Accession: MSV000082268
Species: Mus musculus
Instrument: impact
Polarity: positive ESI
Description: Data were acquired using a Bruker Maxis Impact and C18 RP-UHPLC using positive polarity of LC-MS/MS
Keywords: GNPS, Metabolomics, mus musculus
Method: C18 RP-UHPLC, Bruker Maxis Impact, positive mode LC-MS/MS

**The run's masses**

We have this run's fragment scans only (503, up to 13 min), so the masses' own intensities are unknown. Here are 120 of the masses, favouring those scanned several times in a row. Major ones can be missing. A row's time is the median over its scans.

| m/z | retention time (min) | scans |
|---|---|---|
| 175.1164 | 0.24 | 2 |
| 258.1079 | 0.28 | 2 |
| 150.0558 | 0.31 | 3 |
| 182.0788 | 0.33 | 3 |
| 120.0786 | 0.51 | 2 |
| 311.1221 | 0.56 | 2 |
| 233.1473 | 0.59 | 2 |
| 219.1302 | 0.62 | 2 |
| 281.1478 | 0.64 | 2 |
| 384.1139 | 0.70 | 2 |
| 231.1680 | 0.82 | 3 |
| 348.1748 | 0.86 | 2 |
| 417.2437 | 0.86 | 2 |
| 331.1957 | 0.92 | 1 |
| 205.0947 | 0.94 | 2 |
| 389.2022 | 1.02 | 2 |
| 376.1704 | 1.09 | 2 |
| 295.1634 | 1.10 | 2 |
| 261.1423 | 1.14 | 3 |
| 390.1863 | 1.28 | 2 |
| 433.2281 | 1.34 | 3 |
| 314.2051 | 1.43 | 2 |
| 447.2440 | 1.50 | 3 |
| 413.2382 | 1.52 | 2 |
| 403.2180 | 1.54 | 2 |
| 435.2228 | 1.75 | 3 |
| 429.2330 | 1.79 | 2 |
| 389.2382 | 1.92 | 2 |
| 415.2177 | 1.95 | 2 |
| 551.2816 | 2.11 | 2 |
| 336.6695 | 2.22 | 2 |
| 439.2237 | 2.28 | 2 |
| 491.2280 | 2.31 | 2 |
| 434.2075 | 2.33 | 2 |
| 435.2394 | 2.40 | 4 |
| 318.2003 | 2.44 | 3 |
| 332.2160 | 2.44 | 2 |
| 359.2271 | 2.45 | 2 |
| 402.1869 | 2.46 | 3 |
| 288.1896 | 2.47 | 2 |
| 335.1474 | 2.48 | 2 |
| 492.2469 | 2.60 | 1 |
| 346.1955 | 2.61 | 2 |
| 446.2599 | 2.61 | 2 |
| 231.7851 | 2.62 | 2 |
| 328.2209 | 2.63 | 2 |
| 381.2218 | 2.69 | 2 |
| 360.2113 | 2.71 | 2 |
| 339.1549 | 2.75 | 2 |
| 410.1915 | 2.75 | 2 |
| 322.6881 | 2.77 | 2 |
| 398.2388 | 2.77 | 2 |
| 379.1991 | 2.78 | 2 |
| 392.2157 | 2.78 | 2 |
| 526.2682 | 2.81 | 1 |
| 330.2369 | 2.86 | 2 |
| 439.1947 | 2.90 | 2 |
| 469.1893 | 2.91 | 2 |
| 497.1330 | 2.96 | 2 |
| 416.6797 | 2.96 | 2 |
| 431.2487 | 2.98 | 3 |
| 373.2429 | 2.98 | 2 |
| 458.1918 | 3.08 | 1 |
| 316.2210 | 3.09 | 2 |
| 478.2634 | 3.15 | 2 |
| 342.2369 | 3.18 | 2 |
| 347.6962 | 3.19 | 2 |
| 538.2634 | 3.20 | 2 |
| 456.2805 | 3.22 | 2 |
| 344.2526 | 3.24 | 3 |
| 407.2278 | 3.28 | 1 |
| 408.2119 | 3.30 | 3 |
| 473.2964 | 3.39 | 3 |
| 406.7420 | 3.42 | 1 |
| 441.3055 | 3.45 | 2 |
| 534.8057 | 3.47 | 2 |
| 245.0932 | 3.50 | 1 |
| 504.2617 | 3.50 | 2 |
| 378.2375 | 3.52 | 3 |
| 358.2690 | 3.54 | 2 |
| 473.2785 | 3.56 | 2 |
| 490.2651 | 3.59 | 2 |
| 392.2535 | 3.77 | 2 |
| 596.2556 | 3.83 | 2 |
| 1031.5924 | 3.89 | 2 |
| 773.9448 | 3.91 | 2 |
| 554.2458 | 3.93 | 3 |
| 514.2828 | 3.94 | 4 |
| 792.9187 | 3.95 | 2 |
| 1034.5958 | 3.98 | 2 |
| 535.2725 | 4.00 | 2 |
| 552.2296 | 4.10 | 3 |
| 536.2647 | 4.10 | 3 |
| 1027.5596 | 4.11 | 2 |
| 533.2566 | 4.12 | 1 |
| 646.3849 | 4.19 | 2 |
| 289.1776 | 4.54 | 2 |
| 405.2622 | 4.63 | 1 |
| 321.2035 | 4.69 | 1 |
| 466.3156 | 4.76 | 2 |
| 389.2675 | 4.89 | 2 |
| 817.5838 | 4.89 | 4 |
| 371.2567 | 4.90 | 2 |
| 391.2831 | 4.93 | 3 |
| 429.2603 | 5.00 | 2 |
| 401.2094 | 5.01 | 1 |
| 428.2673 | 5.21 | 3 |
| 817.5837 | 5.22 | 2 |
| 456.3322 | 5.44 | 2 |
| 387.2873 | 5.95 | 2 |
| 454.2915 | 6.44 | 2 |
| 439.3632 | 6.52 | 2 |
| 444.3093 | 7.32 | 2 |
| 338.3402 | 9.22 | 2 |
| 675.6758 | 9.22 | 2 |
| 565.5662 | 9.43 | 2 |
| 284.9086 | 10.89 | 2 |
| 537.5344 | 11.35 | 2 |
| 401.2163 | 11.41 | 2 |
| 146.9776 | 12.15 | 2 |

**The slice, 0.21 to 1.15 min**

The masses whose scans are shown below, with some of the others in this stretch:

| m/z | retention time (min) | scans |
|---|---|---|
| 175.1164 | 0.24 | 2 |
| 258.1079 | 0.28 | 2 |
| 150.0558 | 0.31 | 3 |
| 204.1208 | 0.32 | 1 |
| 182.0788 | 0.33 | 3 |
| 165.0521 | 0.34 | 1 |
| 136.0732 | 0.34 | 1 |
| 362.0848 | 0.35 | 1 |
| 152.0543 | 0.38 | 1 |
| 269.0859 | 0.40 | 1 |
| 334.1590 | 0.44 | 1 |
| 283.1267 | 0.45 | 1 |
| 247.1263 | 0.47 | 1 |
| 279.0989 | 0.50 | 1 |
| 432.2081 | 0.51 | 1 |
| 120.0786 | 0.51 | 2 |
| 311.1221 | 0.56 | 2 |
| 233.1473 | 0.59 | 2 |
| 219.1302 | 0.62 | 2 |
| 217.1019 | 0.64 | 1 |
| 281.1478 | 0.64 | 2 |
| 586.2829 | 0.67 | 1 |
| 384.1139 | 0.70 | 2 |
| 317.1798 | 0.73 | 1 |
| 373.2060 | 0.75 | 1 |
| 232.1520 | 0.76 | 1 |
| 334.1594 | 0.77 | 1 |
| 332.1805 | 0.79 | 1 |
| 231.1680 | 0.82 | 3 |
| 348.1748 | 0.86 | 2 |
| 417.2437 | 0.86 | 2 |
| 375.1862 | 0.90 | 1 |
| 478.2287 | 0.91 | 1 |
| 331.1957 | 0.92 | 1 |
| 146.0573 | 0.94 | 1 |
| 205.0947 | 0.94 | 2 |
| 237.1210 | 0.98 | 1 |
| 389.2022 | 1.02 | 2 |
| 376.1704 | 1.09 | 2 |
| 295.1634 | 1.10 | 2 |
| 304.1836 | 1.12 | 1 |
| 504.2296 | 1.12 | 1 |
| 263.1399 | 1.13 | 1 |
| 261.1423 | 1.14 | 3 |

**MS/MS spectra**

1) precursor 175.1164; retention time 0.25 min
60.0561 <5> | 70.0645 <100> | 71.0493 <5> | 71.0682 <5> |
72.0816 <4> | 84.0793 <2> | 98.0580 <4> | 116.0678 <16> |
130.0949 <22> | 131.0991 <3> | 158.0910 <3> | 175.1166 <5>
Likely Arginine, NC(N)=NCCCC(N)C(=O)O (C6H14N4O2, [M+H]+). Confidence 0.85. Likely class: Carboxylic acids and derivatives.
Peak formulas, by exact mass: m/z 175.1166 precursor; m/z 130.0949 C5H12N3O+ (CH3NO lost); m/z 71.0493 C4H7O+; m/z 70.0645 C4H8N+
Candidates for C6H14N4O2 [M+H]+, with the chance of each: Arginine, NC(N)=NCCCC(N)C(=O)O, p=0.85; other, p=0.15

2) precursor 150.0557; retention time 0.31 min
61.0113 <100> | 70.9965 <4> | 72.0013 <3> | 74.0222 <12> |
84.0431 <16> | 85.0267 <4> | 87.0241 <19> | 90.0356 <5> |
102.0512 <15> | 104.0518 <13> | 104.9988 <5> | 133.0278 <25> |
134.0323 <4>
Mass differences fit NH3 to 133.0278, CH4S to 102.0512. Small ions: 74.0222 C2H4NO2+.

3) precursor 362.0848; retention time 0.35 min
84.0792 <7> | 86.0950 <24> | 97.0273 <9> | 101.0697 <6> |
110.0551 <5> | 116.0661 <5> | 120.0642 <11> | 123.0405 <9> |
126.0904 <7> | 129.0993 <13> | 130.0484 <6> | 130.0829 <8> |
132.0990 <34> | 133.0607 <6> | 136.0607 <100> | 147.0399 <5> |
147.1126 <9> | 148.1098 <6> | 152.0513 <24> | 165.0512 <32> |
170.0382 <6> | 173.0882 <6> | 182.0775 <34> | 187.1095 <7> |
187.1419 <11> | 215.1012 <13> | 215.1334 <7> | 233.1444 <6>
Ion C11H17N5O7P+, likely [M+H]+ of C11H16N5O7P; structure open. Confidence 0.73.
Peak formulas, by exact mass: m/z 130.0484 C5H8NO3+; m/z 120.0642 C4H10NO3+; m/z 101.0697 C4H9N2O+; m/z 97.0273 C5H5O2+; m/z 86.0950 C5H12N+; m/z 84.0792 C5H10N+

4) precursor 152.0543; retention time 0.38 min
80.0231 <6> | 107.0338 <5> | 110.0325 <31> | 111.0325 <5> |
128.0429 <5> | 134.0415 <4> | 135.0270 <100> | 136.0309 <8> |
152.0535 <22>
The ion is C4H10NO5+. May be an in-source fragment. Confidence 0.93.
Peak formulas, by exact mass: m/z 152.0535 precursor; m/z 135.0270 C4H7O5+ (NH3 lost); m/z 107.0338 C3H7O4+ (CH3NO lost)

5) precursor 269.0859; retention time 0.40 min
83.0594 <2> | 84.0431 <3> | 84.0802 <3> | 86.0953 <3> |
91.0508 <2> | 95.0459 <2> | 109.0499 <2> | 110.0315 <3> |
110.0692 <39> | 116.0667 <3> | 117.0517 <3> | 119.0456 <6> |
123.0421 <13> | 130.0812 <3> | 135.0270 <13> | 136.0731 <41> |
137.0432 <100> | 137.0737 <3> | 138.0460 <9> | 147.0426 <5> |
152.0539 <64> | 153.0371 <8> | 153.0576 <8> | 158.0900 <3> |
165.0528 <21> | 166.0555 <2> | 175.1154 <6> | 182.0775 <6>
[M+H]+ of C10H12N4O5; best candidate, uncertain: Inosine, O=c1nc[nH]c2c1ncn2C1OC(CO)C(O)C1O. Confidence 0.51.
Peak formulas, by exact mass: m/z 152.0539 C4H10NO5+; m/z 135.0270 C4H7O5+; m/z 123.0421 C7H7O2+; m/z 110.0692 C5H8N3+
Candidates for C10H12N4O5 [M+H]+, with the chance of each: Inosine, O=c1nc[nH]c2c1ncn2C1OC(CO)C(O)C1O, p=0.51; Allopurinol riboside, OCC1OC(n2ncc3c(O)ncnc32)C(O)C1O, p=0.15; other, p=0.34

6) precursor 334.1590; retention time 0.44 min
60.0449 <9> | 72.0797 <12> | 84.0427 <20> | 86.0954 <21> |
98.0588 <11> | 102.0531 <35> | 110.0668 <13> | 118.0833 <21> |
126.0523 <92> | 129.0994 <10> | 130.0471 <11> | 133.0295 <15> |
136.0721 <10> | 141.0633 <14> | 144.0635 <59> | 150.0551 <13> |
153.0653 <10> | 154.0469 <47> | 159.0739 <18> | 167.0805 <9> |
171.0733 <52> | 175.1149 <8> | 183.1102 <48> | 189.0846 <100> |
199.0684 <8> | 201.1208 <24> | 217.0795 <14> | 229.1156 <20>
[M+H]+ of C13H23N3O7; a weak lead is Ser-Glu-Val, CC(C)C(NC(=O)C(CCC(=O)O)NC(=O)C(N)CO)C(=O)O or something close to it. Confidence 0.56.
Peak formulas, by exact mass: m/z 229.1156 C10H17N2O4+; m/z 217.0795 C8H13N2O5+; m/z 201.1208 C9H17N2O3+; m/z 199.0684 C8H11N2O4+; m/z 189.0846 C7H13N2O4+; m/z 183.1102 C9H15N2O2+; m/z 171.0733 C7H11N2O3+; m/z 167.0805 C8H11N2O2+; m/z 159.0739 C6H11N2O3+; m/z 154.0469 C7H8NO3+; m/z 153.0653 C7H9N2O2+; m/z 144.0635 C6H10NO3+; m/z 141.0633 C6H9N2O2+; m/z 130.0471 C5H8NO3+; m/z 129.0994 C6H13N2O+; m/z 126.0523 C6H8NO2+; m/z 102.0531 C4H8NO2+; m/z 98.0588 C5H8NO+; m/z 86.0954 C5H12N+; m/z 84.0427 C4H6NO+; m/z 72.0797 C4H10N+; m/z 60.0449 C2H6NO+

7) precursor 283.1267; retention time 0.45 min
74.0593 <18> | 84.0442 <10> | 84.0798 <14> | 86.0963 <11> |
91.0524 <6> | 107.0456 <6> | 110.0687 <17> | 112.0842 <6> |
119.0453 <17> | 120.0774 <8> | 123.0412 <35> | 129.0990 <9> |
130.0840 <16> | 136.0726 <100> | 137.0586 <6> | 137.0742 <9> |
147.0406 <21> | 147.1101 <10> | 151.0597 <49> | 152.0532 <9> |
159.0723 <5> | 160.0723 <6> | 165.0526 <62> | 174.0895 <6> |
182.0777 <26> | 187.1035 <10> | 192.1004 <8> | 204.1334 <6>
Ion C13H19N2O5+, likely [M+H]+ of C13H18N2O5; structure open. Confidence 0.89. Likely class: Carboxylic acids and derivatives.
Peak formulas, by exact mass: m/z 192.1004 C11H14NO2+ (C2H5NO3 lost); m/z 182.0777 C9H12NO3+; m/z 174.0895 C11H12NO+; m/z 165.0526 C9H9O3+; m/z 152.0532 C4H10NO5+; m/z 151.0597 C5H11O5+; m/z 147.1101 C6H15N2O2+; m/z 137.0586 C8H9O2+; m/z 130.0840 C6H12NO2+; m/z 123.0412 C7H7O2+; m/z 91.0524 C7H7+; m/z 86.0963 C5H12N+; m/z 84.0798 C5H10N+; m/z 84.0442 C4H6NO+; m/z 74.0593 C3H8NO+
Candidates for C13H18N2O5 [M+H]+, with the chance of each: Thr-Tyr, CC(O)C(N)C(=O)NC(Cc1ccc(O)cc1)C(=O)O, p=0.47; CC(OC(=O)C(N)Cc1ccc(O)cc1)C(N)C(=O)O, p=0.03; other, p=0.50

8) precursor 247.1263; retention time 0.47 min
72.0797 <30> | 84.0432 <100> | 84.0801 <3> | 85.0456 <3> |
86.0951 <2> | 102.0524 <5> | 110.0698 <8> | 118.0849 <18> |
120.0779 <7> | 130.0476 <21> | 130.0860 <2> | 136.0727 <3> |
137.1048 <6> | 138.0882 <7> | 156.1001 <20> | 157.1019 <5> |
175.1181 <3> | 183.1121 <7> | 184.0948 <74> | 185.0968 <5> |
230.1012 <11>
[M+H]+ of C10H18N2O5; best candidate, uncertain: gamma-glutamylvaline, CC(C)C(NC(=O)CCC(N)C(=O)O)C(=O)O. Confidence 0.55.
Peak formulas, by exact mass: m/z 230.1012 C10H16NO5+ (NH3 lost); m/z 184.0948 C9H14NO3+ (CH5NO2 lost); m/z 183.1121 C9H15N2O2+ (CH2O2 + H2O lost); m/z 156.1001 C8H14NO2+ (C2H5NO3 lost); m/z 138.0882 C8H12NO+; m/z 137.1048 C8H13N2+; m/z 130.0476 C5H8NO3+; m/z 118.0849 C5H12NO2+; m/z 102.0524 C4H8NO2+; m/z 84.0432 C4H6NO+; m/z 72.0797 C4H10N+
Candidates for C10H18N2O5 [M+H]+, with the chance of each: gamma-glutamylvaline, CC(C)C(NC(=O)CCC(N)C(=O)O)C(=O)O, p=0.55; 2-amino-5-[[(1S)-1-carboxybutyl]amino]-5-oxopentanoic acid, CCCC(NC(=O)CCC(N)C(=O)O)C(=O)O, p=0.04; H-glu-val-oh, CC(C)C(NC(=O)C(N)CCC(=O)O)C(=O)O, p=0.03; other, p=0.38

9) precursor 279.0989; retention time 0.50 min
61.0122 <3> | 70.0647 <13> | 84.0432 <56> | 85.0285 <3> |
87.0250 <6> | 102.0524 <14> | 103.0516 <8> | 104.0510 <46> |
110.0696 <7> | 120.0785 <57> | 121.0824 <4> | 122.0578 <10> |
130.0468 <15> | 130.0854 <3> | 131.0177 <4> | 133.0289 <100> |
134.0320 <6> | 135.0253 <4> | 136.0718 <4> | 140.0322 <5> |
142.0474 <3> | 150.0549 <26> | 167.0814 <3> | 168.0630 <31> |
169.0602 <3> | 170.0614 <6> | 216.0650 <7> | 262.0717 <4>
Likely gamma-Glutamylmethionine, CSCCC(NC(=O)CCC(N)C(=O)O)C(=O)O (C10H18N2O5S, [M+H]+). Confidence 0.78. Likely class: Carboxylic acids and derivatives.
Peak formulas, by exact mass: m/z 262.0717 C10H16NO5S+ (NH3 lost); m/z 216.0650 C9H14NO3S+ (CH5NO2 lost); m/z 170.0614 C8H12NOS+; m/z 168.0630 C8H10NO3+; m/z 140.0322 C6H6NO3+; m/z 135.0253 C8H7S+; m/z 133.0289 C5H9O2S+ (piece *C(CCSC)C(=O)O); m/z 130.0468 C5H8NO3+ (piece *C(=O)CCC(N)C(=O)O); m/z 122.0578 C7H8NO+; m/z 104.0510 C4H10NS+; m/z 103.0516 C8H7+; m/z 102.0524 C4H8NO2+ (piece *CCC(N)C(=O)O); m/z 87.0250 C4H7S+; m/z 84.0432 C4H6NO+; m/z 70.0647 C4H8N+
Candidates for C10H18N2O5S [M+H]+, with the chance of each: gamma-Glutamylmethionine, CSCCC(NC(=O)CCC(N)C(=O)O)C(=O)O, p=0.78; other, p=0.22

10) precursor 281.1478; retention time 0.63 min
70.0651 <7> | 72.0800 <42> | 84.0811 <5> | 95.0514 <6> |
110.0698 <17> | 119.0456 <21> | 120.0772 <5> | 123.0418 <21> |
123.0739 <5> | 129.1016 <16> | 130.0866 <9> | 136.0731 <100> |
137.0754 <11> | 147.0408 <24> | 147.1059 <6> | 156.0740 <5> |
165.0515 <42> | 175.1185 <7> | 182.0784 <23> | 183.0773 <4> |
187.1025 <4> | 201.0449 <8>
Ion C14H21N2O4+, likely [M+H]+ of C14H20N2O4; structure open. Confidence 0.97.
Peak formulas, by exact mass: m/z 183.0773 C13H11O+; m/z 182.0784 C9H12NO3+ (C5H9NO lost); m/z 165.0515 C9H9O3+; m/z 147.0408 C9H7O2+; m/z 129.1016 C6H13N2O+; m/z 123.0739 C3H11N2O3+; m/z 123.0418 C7H7O2+; m/z 84.0811 C5H10N+; m/z 72.0800 C4H10N+; m/z 70.0651 C4H8N+

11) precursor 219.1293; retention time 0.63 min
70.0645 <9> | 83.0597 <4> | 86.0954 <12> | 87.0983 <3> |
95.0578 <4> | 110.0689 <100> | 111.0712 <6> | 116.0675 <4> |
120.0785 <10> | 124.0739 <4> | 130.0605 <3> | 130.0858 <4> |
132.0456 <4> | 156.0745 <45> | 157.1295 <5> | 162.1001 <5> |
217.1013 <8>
The ion at 110.0689 would be the monomer if this is a proton-bound dimer.

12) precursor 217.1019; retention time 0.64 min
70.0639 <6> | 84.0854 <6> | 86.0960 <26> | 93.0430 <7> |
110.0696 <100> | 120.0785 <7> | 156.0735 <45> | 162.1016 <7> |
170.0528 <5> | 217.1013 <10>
Small ions: 170.0528 C6H8N3O3+, 86.0960 C5H12N+.

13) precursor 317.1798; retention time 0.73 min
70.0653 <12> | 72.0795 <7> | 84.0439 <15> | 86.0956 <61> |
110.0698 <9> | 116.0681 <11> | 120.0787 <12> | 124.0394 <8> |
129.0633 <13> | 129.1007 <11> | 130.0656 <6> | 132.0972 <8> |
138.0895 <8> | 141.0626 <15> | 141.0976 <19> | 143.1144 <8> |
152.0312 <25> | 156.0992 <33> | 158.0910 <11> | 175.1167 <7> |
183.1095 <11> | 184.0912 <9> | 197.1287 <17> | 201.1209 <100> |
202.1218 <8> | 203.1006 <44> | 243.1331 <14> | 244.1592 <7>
Ion C13H25N4O5+, likely [M+H]+ of C13H24N4O5; structure open. Confidence 0.84.
Peak formulas, by exact mass: m/z 243.1331 C11H19N2O4+ (C2H6N2O lost); m/z 203.1006 C8H15N2O4+; m/z 201.1209 C9H17N2O3+; m/z 184.0912 C4H14N3O5+; m/z 183.1095 C9H15N2O2+; m/z 175.1167 C6H15N4O2+; m/z 158.0910 C6H12N3O2+; m/z 156.0992 C8H14NO2+; m/z 138.0895 C8H12NO+; m/z 129.1007 C6H13N2O+; m/z 129.0633 C5H9N2O2+; m/z 124.0394 C6H6NO2+; m/z 110.0698 C5H8N3+; m/z 86.0956 C5H12N+; m/z 84.0439 C4H6NO+; m/z 72.0795 C4H10N+; m/z 70.0653 C4H8N+
Candidates for C13H24N4O5 [M+H]+, with the chance of each: Asn-Ala-Ile, CCC(C)C(NC(=O)C(C)NC(=O)C(N)CC(N)=O)C(=O)O, p=0.06; Asn-Ala-Leu, CC(C)CC(NC(=O)C(C)NC(=O)C(N)CC(N)=O)C(=O)O, p=0.04; other, p=0.90

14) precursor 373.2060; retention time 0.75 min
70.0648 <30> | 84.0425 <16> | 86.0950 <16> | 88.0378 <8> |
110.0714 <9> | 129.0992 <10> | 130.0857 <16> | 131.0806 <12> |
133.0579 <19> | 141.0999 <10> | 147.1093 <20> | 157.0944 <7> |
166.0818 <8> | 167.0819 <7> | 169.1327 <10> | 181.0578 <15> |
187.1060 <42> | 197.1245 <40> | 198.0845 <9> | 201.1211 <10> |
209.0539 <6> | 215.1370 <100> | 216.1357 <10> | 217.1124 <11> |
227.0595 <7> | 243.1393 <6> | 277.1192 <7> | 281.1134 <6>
Ion C16H29N4O6+, likely [M+H]+ of C16H28N4O6; structure open. Confidence 0.84.
Peak formulas, by exact mass: m/z 216.1357 C14H18NO+; m/z 215.1370 C10H19N2O3+; m/z 201.1211 C9H17N2O3+; m/z 198.0845 C8H12N3O3+; m/z 197.1245 C10H17N2O2+; m/z 187.1060 C8H15N2O3+; m/z 181.0578 C8H9N2O3+; m/z 169.1327 C9H17N2O+; m/z 157.0944 C7H13N2O2+; m/z 141.0999 C7H13N2O+; m/z 133.0579 C4H9N2O3+; m/z 131.0806 C5H11N2O2+; m/z 130.0857 C6H12NO2+; m/z 129.0992 C6H13N2O+; m/z 88.0378 C3H6NO2+; m/z 86.0950 C5H12N+; m/z 84.0425 C4H6NO+; m/z 70.0648 C4H8N+

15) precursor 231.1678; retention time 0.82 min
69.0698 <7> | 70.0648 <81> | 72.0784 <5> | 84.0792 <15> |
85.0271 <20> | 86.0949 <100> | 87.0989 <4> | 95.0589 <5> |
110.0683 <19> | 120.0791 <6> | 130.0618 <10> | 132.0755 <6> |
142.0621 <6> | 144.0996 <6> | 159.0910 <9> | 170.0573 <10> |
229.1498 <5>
[M+H]+ of C11H22N2O3; a weak lead is ValylIsoleucine, CCC(C)C(NC(=O)C(N)C(C)C)C(=O)O or something close to it. Confidence 0.59.
Peak formulas, by exact mass: m/z 144.0996 C7H14NO2+ (C4H9NO lost); m/z 95.0589 C5H7N2+; m/z 86.0949 C5H12N+; m/z 85.0271 C4H5O2+; m/z 84.0792 C5H10N+; m/z 72.0784 C4H10N+; m/z 70.0648 C4H8N+; m/z 69.0698 C5H9+

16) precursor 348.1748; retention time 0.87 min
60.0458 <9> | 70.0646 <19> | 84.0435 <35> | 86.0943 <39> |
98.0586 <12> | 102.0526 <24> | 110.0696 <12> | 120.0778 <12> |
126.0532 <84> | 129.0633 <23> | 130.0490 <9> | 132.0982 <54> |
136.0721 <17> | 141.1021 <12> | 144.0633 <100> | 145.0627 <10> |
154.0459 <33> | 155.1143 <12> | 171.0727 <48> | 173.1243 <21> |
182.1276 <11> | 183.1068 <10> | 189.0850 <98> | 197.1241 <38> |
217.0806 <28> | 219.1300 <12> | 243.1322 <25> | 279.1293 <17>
Ion C14H26N3O7+, likely [M+H]+ of C14H25N3O7; structure open. Confidence 0.98.
Peak formulas, by exact mass: m/z 243.1322 C11H19N2O4+; m/z 219.1300 C9H19N2O4+; m/z 217.0806 C8H13N2O5+; m/z 189.0850 C7H13N2O4+; m/z 182.1276 C9H16N3O+; m/z 145.0627 C10H9O+; m/z 144.0633 C6H10NO3+; m/z 141.1021 C7H13N2O+; m/z 130.0490 C5H8NO3+; m/z 129.0633 C5H9N2O2+; m/z 126.0532 C6H8NO2+; m/z 110.0696 C5H8N3+; m/z 102.0526 C4H8NO2+; m/z 98.0586 C5H8NO+; m/z 86.0943 C5H12N+; m/z 84.0435 C4H6NO+; m/z 70.0646 C4H8N+
Candidates for C14H25N3O7 [M+H]+, with the chance of each: Ser-Glu-Leu, CC(C)CC(NC(=O)C(CCC(=O)O)NC(=O)C(N)CO)C(=O)O, p=0.12; Ser-Glu-Ile, CCC(C)C(NC(=O)C(CCC(=O)O)NC(=O)C(N)CO)C(=O)O, p=0.10; other, p=0.78

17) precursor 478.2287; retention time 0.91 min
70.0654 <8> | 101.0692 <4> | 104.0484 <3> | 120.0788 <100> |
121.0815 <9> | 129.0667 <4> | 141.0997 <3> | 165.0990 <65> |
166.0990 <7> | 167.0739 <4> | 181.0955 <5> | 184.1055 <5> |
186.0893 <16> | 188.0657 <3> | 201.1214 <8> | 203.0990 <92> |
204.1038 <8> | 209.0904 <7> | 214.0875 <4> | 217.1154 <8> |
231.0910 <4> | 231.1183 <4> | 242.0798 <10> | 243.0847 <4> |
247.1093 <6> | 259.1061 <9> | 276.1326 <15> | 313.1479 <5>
Ion C22H32N5O7+, likely [M+H]+ of C22H31N5O7; structure open. Confidence 0.91.
Peak formulas, by exact mass: m/z 313.1479 C13H21N4O5+; m/z 259.1061 C14H15N2O3+; m/z 247.1093 C18H15O+; m/z 242.0798 C14H12NO3+; m/z 217.1154 C9H17N2O4+; m/z 209.0904 C10H13N2O3+; m/z 201.1214 C9H17N2O3+; m/z 186.0893 C12H12NO+; m/z 184.1055 C8H14N3O2+; m/z 181.0955 C9H13N2O2+; m/z 70.0654 C4H8N+
Candidates for C22H31N5O7 [M+H]+, with the chance of each: NC(=O)CCC(NC(=O)C(N)Cc1ccccc1)C(=O)N1CCCC1C(=O)NC(CO)C(=O)O (in silico), p=0.22; other, p=0.78

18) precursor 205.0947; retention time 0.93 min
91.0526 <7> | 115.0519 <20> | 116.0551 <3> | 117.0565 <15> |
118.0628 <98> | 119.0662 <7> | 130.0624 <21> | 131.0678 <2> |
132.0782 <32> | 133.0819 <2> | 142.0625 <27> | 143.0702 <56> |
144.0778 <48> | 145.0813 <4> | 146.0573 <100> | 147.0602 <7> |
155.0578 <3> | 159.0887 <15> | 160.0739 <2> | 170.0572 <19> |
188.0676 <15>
Likely Tryptophan, NC(Cc1c[nH]c2ccccc12)C(=O)O (C11H12N2O2, [M+H]+). Confidence 0.72. Likely class: Indoles and derivatives.
Peak formulas, by exact mass: m/z 188.0676 C11H10NO2+ (NH3 lost); m/z 170.0572 C11H8NO+ (H2O + NH3 lost); m/z 159.0887 C10H11N2+ tryptophan immonium; m/z 146.0573 C9H8NO+ (C2H5NO lost); m/z 144.0778 C10H10N+ (CH3NO2 lost); m/z 142.0625 C10H8N+ (CH5NO2 lost); m/z 132.0782 C9H10N+ (piece *Cc1c[nH]c2ccccc12); m/z 130.0624 C9H8N+ indolylmethyl (quinolinium); m/z 118.0628 C8H8N+ (piece *c1c[nH]c2ccccc12); m/z 115.0519 C9H7+ (C2H6N2O2 lost); m/z 91.0526 C7H7+
Candidates for C11H12N2O2 [M+H]+, with the chance of each: Tryptophan, NC(Cc1c[nH]c2ccccc12)C(=O)O, p=0.72; other, p=0.28

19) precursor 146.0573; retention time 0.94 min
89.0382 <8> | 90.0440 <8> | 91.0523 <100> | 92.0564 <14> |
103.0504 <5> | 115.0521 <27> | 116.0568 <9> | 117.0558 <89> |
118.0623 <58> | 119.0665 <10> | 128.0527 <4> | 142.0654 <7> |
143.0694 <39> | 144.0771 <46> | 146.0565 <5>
Ion formula probably C7H9NNaO+. The call may need more than this one scan.

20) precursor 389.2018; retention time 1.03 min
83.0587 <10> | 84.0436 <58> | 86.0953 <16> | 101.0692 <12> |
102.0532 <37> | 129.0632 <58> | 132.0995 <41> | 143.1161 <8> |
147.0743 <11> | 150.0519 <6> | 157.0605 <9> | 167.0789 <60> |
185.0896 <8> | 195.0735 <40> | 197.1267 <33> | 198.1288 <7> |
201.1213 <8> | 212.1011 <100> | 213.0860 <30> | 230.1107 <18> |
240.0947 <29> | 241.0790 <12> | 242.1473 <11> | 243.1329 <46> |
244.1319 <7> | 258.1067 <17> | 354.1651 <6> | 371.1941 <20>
[M+H]+ of C16H28N4O7; a weak lead is Glu-Gln-Leu, CC(C)CC(NC(=O)C(CCC(N)=O)NC(=O)C(N)CCC(=O)O)C(=O)O or something close to it. Confidence 0.51.
Peak formulas, by exact mass: m/z 354.1651 C16H24N3O6+ (H2O + NH3 lost); m/z 258.1067 C10H16N3O5+; m/z 244.1319 C15H18NO2+; m/z 243.1329 C11H19N2O4+; m/z 242.1473 C11H20N3O3+; m/z 241.0790 C10H13N2O5+; m/z 240.0947 C10H14N3O4+; m/z 230.1107 C9H16N3O4+; m/z 213.0860 C9H13N2O4+; m/z 212.1011 C9H14N3O3+; m/z 201.1213 C9H17N2O3+; m/z 197.1267 C10H17N2O2+; m/z 195.0735 C9H11N2O3+; m/z 185.0896 C8H13N2O3+; m/z 167.0789 C8H11N2O2+; m/z 157.0605 C6H9N2O3+; m/z 147.0743 C5H11N2O3+; m/z 143.1161 C7H15N2O+; m/z 132.0995 C6H14NO2+; m/z 129.0632 C5H9N2O2+; m/z 102.0532 C4H8NO2+; m/z 101.0692 C4H9N2O+; m/z 86.0953 C5H12N+; m/z 84.0436 C4H6NO+; m/z 83.0587 C4H7N2+
Candidates for C16H28N4O7 [M+H]+, with the chance of each: Glu-Gln-Leu, CC(C)CC(NC(=O)C(CCC(N)=O)NC(=O)C(N)CCC(=O)O)C(=O)O, p=0.24; Glu-Gln-Ile, CCC(C)C(NC(=O)C(CCC(N)=O)NC(=O)C(N)CCC(=O)O)C(=O)O, p=0.06; Gln-Glu-Leu, CC(C)CC(NC(=O)C(CCC(=O)O)NC(=O)C(N)CCC(N)=O)C(=O)O, p=0.03; other, p=0.67

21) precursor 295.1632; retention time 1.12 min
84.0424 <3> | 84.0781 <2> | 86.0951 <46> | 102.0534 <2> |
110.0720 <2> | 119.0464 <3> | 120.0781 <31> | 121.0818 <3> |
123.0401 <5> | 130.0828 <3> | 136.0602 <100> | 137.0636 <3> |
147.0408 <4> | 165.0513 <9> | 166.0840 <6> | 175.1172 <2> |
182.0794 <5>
Ion C15H23N2O4+, likely [M+H]+ of C15H22N2O4; structure open. Confidence 0.79.
Peak formulas, by exact mass: m/z 182.0794 C9H12NO3+; m/z 166.0840 C9H12NO2+; m/z 165.0513 C9H9O3+; m/z 147.0408 C9H7O2+; m/z 123.0401 C2H7N2O4+; m/z 86.0951 C5H12N+
Candidates for C15H22N2O4 [M+H]+, with the chance of each: H-Leu-Tyr-OH, CC(C)CC(N)C(=O)NC(Cc1ccc(O)cc1)C(=O)O, p=0.12; Ile-Tyr, CCC(C)C(N)C(=O)NC(Cc1ccc(O)cc1)C(=O)O, p=0.03; other, p=0.85

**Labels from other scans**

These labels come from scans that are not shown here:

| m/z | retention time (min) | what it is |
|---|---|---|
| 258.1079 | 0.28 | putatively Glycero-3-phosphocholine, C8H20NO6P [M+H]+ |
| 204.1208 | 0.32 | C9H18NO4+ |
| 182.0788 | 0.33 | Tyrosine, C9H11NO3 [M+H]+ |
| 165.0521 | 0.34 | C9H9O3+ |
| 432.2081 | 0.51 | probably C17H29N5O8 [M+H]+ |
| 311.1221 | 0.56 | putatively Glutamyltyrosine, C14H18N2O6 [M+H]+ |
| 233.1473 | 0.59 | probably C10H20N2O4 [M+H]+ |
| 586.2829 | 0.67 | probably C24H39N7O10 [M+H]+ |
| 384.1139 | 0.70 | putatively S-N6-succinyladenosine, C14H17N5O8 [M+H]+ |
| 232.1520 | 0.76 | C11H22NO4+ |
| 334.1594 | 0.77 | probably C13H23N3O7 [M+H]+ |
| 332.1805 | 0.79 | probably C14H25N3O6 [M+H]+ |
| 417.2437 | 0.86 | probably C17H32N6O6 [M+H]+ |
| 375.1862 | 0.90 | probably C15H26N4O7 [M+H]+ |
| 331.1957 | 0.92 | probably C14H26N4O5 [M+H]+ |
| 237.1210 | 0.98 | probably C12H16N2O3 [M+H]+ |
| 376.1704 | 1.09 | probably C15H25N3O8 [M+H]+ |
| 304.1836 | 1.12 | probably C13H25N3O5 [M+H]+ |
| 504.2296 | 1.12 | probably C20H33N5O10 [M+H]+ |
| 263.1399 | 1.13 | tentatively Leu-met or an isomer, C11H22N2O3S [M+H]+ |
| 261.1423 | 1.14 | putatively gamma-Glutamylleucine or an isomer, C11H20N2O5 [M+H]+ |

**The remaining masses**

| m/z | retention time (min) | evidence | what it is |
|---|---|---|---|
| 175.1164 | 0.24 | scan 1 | likely Arginine, C6H14N4O2 [M+H]+ |
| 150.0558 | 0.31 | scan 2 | unlabelled |
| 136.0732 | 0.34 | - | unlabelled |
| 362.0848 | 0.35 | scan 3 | probably C11H16N5O7P [M+H]+ |
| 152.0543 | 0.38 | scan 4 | probably C4H10NO5+ |
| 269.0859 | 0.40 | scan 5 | tentatively Inosine, C10H12N4O5 [M+H]+ |
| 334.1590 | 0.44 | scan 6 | tentatively Ser-Glu-Val or an isomer, C13H23N3O7 [M+H]+ |
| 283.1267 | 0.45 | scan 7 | probably C13H18N2O5 [M+H]+ |
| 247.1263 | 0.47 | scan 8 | tentatively gamma-glutamylvaline, C10H18N2O5 [M+H]+ |
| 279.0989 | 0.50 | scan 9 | likely gamma-Glutamylmethionine, C10H18N2O5S [M+H]+ |
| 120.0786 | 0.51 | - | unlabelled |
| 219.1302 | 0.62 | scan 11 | unlabelled |
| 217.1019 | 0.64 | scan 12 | unlabelled |
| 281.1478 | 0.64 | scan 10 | probably C14H20N2O4 [M+H]+ |
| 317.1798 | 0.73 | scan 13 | probably C13H24N4O5 [M+H]+ |
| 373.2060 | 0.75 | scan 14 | probably C16H28N4O6 [M+H]+ |
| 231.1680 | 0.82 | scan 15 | tentatively ValylIsoleucine or an isomer, C11H22N2O3 [M+H]+ |
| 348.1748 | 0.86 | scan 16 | probably C14H25N3O7 [M+H]+ |
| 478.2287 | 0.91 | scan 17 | probably C22H31N5O7 [M+H]+ |
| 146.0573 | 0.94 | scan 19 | tentatively C7H9NNaO+ |
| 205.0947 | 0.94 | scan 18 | likely Tryptophan, C11H12N2O2 [M+H]+ |
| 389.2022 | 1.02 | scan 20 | tentatively Glu-Gln-Leu or an isomer, C16H28N4O7 [M+H]+ |
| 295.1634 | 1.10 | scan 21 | probably C15H22N2O4 [M+H]+ |